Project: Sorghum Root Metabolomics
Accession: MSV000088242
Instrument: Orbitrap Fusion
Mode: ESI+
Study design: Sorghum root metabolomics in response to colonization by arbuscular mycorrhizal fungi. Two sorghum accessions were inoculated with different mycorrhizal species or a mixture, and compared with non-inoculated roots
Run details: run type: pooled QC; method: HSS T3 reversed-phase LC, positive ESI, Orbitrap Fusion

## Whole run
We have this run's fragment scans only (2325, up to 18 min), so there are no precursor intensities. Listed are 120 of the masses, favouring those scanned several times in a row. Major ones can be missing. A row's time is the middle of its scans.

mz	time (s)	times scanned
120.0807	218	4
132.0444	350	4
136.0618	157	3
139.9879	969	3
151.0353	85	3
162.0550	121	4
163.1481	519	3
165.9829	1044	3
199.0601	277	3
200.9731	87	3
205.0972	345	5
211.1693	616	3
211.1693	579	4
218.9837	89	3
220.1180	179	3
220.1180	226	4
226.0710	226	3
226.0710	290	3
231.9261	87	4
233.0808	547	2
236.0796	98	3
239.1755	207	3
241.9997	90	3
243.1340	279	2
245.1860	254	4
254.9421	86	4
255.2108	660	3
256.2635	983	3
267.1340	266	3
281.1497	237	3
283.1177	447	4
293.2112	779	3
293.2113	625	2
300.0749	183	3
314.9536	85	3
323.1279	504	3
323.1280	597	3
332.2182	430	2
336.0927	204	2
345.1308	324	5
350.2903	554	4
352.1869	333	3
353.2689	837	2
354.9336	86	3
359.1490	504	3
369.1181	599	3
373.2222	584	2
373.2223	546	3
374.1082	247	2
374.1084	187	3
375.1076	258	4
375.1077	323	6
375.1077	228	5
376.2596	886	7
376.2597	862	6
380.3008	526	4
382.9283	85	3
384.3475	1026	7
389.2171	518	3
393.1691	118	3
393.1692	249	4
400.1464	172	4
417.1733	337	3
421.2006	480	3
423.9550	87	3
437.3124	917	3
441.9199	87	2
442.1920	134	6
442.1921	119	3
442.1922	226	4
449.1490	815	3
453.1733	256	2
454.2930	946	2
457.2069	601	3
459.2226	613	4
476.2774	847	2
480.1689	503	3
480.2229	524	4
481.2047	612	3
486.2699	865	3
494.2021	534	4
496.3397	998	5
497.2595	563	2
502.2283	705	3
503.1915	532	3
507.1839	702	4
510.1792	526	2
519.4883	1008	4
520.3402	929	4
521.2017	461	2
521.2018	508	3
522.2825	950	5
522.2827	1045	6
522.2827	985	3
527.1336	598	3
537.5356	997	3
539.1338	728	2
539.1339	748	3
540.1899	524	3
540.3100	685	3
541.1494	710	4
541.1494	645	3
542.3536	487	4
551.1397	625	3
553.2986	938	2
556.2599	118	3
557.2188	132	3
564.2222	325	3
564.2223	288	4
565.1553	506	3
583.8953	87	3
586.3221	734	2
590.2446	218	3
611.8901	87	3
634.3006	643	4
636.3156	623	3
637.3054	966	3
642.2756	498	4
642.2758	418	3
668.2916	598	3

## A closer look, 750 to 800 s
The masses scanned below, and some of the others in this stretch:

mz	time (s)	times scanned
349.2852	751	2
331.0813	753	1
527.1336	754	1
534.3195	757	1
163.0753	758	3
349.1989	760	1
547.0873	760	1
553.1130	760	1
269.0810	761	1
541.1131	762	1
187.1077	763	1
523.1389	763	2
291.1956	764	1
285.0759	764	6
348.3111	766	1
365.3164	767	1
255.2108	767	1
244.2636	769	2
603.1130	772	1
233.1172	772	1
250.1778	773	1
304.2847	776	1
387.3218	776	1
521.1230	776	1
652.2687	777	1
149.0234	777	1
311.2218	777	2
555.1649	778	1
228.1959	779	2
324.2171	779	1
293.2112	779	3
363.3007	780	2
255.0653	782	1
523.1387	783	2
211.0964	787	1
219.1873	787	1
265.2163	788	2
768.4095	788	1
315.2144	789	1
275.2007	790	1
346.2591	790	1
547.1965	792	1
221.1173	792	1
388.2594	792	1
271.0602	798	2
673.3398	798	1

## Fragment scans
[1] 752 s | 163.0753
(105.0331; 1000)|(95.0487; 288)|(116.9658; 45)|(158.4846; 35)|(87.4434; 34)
Ion C10H11O2+, likely [M+H]+ of C10H10O2; structure open.
Fragment ions:
105.0331 C7H5O+ loss of C3H6O
95.0487 C6H7O+ loss of C4H4O

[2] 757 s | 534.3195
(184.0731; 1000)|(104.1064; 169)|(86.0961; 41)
A weak lead: PC 18:2, C26H48NO8P, [M+H]+. This scan alone may not settle the call.
Fragment ions:
184.0731 C5H15NO4P+
104.1064 C5H14NO+
86.0961 C5H12N+

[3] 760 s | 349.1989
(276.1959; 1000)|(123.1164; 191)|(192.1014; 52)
The ion is C18H30NaO5+. This ion alone may not settle the call.

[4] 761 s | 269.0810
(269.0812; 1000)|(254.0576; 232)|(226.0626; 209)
Ion C16H13O4+, likely [M+H]+ of C16H12O4; structure open.

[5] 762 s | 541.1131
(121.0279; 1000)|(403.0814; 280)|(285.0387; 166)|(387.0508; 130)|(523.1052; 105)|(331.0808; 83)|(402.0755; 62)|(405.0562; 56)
Ion C30H21O10+, likely [M+H]+ of C30H20O10; structure open.
Fragment ions:
285.0387 C15H9O6+
121.0279 C7H5O2+

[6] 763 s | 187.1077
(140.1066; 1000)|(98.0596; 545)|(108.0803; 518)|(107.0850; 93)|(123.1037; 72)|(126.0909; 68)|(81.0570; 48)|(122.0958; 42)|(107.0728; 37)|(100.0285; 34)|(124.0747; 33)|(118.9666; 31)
Ion C8H15N2O3+, likely [M+H]+ of C8H14N2O3; structure open.
Fragment ions:
126.0909 C7H12NO+ loss of CH3NO2
108.0803 C7H10N+ loss of CH5NO3
98.0596 C5H8NO+ loss of C3H7NO2

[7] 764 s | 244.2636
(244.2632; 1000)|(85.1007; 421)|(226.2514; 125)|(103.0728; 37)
Ion C15H34NO+, likely [M+H]+ of C15H33NO; structure open.
Fragment ions:
244.2632 C15H34NO+ (precursor)
226.2514 C15H32N+ loss of H2O
85.1007 C6H13+
Ranked candidates for C15H33NO [M+H]+:
2-(ethylamino)tridecan-1-ol, CCCCCCCCCCCC(CO)NCC (0.14)
none of these (0.86)

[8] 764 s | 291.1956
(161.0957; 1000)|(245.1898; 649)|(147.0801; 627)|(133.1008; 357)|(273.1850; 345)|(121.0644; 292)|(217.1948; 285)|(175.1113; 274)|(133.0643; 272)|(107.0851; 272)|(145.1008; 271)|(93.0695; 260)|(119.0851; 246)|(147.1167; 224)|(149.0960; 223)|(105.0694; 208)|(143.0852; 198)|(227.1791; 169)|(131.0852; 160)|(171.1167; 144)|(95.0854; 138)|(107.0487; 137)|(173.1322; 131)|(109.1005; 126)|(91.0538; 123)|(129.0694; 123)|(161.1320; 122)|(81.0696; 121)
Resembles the [M+H-H2O]+ spectrum of 7-hydroxy-1,4a-dimethyl-9-oxo-7-propan-2-yl-2,3,4,4b,5,6,10,10a-octahydrophenanthrene-1-carboxylic acid (CC(C)C1(O)C=C2C(=O)CC3C(C)(C(=O)O)CCCC3(C)C2CC1, m/z 317.2111); the precursor differs by -C2H2. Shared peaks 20, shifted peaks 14. That gives C18H27O3+. The formula is firmer than the structure.
Fragment ions:
273.1850 C18H25O2+ loss of H2O
245.1898 C17H25O+ loss of CH2O2
227.1791 C17H23+ loss of CH2O2 + H2O
217.1948 C16H25+ loss of C2H2O3
175.1113 C12H15O+
173.1322 C13H17+
171.1167 C13H15+
161.1320 C12H17+
161.0957 C11H13O+
149.0960 C10H13O+
147.1167 C11H15+
147.0801 C10H11O+
145.1008 C11H13+
143.0852 C11H11+
133.1008 C10H13+
133.0643 C9H9O+
131.0852 C10H11+
129.0694 C10H9+
121.0644 C8H9O+
119.0851 C9H11+
109.1005 C8H13+
107.0851 C8H11+
105.0694 C8H9+
95.0854 C7H11+
93.0695 C7H9+
91.0538 C7H7+
81.0696 C6H9+

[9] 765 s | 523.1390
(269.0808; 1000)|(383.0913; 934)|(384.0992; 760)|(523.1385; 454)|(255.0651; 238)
Best ion formula, uncertain: C31H23O8+.
Fragment ions:
523.1385 C31H23O8+ (precursor)
383.0913 C24H15O5+
269.0808 C16H13O4+
255.0651 C15H11O4+

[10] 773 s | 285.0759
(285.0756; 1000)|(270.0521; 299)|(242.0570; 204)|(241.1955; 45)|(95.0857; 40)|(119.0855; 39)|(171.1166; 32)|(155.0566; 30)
Tentatively Acacetin, COc1ccc(-c2cc(=O)c3c(O)cc(O)cc3o2)cc1 or a related isomer (C16H12O5, [M+H]+).
Fragment ions:
285.0756 C16H13O5+ (precursor)
270.0521 C15H10O5+•
242.0570 C14H10O4+•
Ranked candidates for C16H12O5 [M+H]+:
Acacetin, COc1ccc(-c2cc(=O)c3c(O)cc(O)cc3o2)cc1 (0.20)
Genkwanin, COc1cc(O)c2c(=O)cc(-c3ccc(O)cc3)oc2c1 (0.08)
none of these (0.72)

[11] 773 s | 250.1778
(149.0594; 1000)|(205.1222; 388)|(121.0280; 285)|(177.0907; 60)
The ion is C13H25NNaO2+. This ion alone may not settle the call. Some main peaks are unassigned, so the spectrum may be mixed.

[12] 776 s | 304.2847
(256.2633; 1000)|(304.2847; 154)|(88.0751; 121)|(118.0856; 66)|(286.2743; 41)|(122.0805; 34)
The ion is C17H38NO3+.
Fragment ions:
304.2847 C17H38NO3+ (precursor)
256.2633 C16H34NO+ loss of CH4O2
118.0856 C5H12NO2+
88.0751 C4H10NO+

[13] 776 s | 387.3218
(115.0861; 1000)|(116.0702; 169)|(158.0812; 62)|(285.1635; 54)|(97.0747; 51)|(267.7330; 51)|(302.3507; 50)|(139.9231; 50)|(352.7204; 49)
Tentatively 3-hydroxyhexadecanoyl ornithine, CCCCCCCCCCCCCC(O)CC(=O)NC(CCCN)C(=O)O or a related isomer (C21H42N2O4, [M+H]+).
Fragment ions:
158.0812 C7H12NO3+
116.0702 C5H10NO2+
115.0861 C5H11N2O+

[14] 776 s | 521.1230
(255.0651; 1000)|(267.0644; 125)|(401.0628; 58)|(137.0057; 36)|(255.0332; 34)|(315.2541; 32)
Best ion formula, uncertain: C31H21O8+.
Fragment ions:
267.0644 C16H11O4+
255.0651 C15H11O4+

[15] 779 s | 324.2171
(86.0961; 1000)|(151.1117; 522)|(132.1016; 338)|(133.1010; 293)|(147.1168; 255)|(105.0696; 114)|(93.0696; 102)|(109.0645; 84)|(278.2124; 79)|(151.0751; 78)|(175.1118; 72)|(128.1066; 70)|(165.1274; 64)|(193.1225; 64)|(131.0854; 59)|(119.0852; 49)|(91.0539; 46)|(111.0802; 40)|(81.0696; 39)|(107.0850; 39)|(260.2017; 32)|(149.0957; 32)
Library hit: JA-L-Ile; C18H29NO4; [M+H]+; N(C(=O)CC1CCC(=O)C1CC=CCC)C(C(=O)O)C(C)CC. Stereochemistry is not determined.
Fragment ions:
193.1225 C12H17O2+
175.1118 C12H15O+
165.1274 C11H17O+
151.1117 C10H15O+
149.0957 C10H13O+
147.1168 C11H15+
133.1010 C10H13+
132.1016 C6H14NO2+
131.0854 C10H11+
128.1066 C7H14NO+
119.0852 C9H11+
111.0802 C7H11O+
109.0645 C7H9O+
107.0850 C8H11+
105.0696 C8H9+
93.0696 C7H9+
91.0539 C7H7+
86.0961 C5H12N+
81.0696 C6H9+

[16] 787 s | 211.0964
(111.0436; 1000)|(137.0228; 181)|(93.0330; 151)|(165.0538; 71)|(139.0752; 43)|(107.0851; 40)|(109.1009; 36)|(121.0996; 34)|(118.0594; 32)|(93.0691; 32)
Ion C11H15O4+, likely [M+H]+ of C11H14O4; structure open. Likely class: Benzene and substituted derivatives.
Fragment ions:
165.0538 C9H9O3+ loss of C2H6O
139.0752 C8H11O2+ loss of C3H4O2
137.0228 C7H5O3+ loss of C4H10O
111.0436 C6H7O2+
93.0330 C6H5O+

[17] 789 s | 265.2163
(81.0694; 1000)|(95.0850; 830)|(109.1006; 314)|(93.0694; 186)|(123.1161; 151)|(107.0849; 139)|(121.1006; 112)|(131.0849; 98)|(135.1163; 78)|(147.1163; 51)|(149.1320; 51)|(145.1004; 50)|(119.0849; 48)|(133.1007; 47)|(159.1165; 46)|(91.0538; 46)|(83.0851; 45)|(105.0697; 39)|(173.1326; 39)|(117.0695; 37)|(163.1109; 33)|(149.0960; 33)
The ion is C17H29O2+.
Fragment ions:
149.1320 C11H17+
147.1163 C11H15+
145.1004 C11H13+
135.1163 C10H15+
133.1007 C10H13+
131.0849 C10H11+
123.1161 C9H15+
121.1006 C9H13+
119.0849 C9H11+
109.1006 C8H13+
107.0849 C8H11+
95.0850 C7H11+
93.0694 C7H9+
91.0538 C7H7+
83.0851 C6H11+
81.0694 C6H9+

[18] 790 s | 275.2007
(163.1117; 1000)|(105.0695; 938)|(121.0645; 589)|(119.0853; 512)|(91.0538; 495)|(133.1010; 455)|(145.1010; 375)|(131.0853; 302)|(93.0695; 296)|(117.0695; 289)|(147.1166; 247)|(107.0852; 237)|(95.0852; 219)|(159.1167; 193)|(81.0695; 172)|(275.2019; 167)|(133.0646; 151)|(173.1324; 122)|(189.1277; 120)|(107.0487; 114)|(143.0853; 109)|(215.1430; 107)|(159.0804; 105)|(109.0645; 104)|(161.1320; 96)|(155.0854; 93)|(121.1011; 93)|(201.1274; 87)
The ion is C18H27O2+.
Fragment ions:
275.2019 C18H27O2+ (precursor)
215.1430 C15H19O+ loss of C3H8O
201.1274 C14H17O+ loss of C4H10O
189.1277 C13H17O+ loss of C5H10O
173.1324 C13H17+
163.1117 C11H15O+
161.1320 C12H17+
159.1167 C12H15+
159.0804 C11H11O+
147.1166 C11H15+
145.1010 C11H13+
143.0853 C11H11+
133.1010 C10H13+
133.0646 C9H9O+
131.0853 C10H11+
121.1011 C9H13+
121.0645 C8H9O+
119.0853 C9H11+
117.0695 C9H9+
109.0645 C7H9O+
107.0852 C8H11+
107.0487 C7H7O+
105.0695 C8H9+
95.0852 C7H11+
93.0695 C7H9+
91.0538 C7H7+
81.0695 C6H9+

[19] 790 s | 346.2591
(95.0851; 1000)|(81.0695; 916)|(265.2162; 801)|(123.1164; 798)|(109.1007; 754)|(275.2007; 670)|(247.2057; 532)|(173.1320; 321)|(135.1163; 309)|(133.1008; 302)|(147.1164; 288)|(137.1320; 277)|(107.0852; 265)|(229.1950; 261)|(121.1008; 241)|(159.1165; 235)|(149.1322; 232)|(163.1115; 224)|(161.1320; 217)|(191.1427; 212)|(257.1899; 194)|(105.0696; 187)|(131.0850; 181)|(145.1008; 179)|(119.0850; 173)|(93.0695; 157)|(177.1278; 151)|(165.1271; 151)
Ion C18H36NO5+, likely [M+NH4]+ of C18H32O5; structure open.
Fragment ions:
275.2007 C18H27O2+
265.2162 C17H29O2+
257.1899 C18H25O+
247.2057 C17H27O+
229.1950 C17H25+
177.1278 C12H17O+
173.1320 C13H17+
165.1271 C11H17O+
163.1115 C11H15O+
161.1320 C12H17+
159.1165 C12H15+
149.1322 C11H17+
147.1164 C11H15+
145.1008 C11H13+
137.1320 C10H17+
135.1163 C10H15+
133.1008 C10H13+
131.0850 C10H11+
123.1164 C9H15+
121.1008 C9H13+
119.0850 C9H11+
109.1007 C8H13+
107.0852 C8H11+
105.0696 C8H9+
95.0851 C7H11+
93.0695 C7H9+
81.0695 C6H9+

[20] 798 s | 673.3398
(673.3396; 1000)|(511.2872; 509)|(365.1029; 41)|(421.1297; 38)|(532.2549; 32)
Best ion formula, uncertain: C31H54NaO14+. Likely class: Saccharolipids.
Fragment ions:
673.3396 C31H54NaO14+ (precursor)
511.2872 C25H44NaO9+
421.1297 C15H26NaO12+

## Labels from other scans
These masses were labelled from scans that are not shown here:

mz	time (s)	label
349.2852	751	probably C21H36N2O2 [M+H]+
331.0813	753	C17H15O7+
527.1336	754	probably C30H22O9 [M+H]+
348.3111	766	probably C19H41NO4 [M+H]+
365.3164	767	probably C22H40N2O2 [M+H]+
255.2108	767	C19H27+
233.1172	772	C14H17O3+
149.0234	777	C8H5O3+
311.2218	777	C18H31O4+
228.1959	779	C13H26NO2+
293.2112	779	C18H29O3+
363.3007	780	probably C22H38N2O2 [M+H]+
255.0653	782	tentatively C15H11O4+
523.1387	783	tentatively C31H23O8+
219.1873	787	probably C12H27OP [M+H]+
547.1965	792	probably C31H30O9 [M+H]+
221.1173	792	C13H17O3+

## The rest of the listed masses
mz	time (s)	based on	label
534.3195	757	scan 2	tentatively PC 18:2, C26H48NO8P [M+H]+
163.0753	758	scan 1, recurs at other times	probably C10H10O2 [M+H]+ (perhaps background, or a peak's tail)
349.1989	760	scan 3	probably C18H30NaO5+
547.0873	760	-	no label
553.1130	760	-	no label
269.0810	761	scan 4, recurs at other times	probably C16H12O4 [M+H]+ (perhaps background, or a peak's tail)
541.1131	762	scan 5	probably C30H20O10 [M+H]+
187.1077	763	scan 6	probably C8H14N2O3 [M+H]+
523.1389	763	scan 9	tentatively C31H23O8+
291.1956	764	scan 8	C18H27O3+
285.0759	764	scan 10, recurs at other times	tentatively Acacetin or an isomer, C16H12O5 [M+H]+ (perhaps background, or a peak's tail)
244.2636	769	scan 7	probably C15H33NO [M+H]+
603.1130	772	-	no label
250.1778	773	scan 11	probably C13H25NNaO2+ (the spectrum may be mixed)
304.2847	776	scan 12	C17H38NO3+
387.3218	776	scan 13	tentatively 3-hydroxyhexadecanoyl ornithine or an isomer, C21H42N2O4 [M+H]+
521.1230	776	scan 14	tentatively C31H21O8+
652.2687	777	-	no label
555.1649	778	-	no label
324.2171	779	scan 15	putatively JA-L-Ile or an isomer, C18H29NO4 [M+H]+
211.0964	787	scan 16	probably C11H14O4 [M+H]+
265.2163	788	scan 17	C17H29O2+
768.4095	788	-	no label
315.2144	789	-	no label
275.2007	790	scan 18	C18H27O2+
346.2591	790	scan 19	probably C18H32O5 [M+NH4]+
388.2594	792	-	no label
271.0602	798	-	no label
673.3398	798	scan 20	tentatively C31H54NaO14+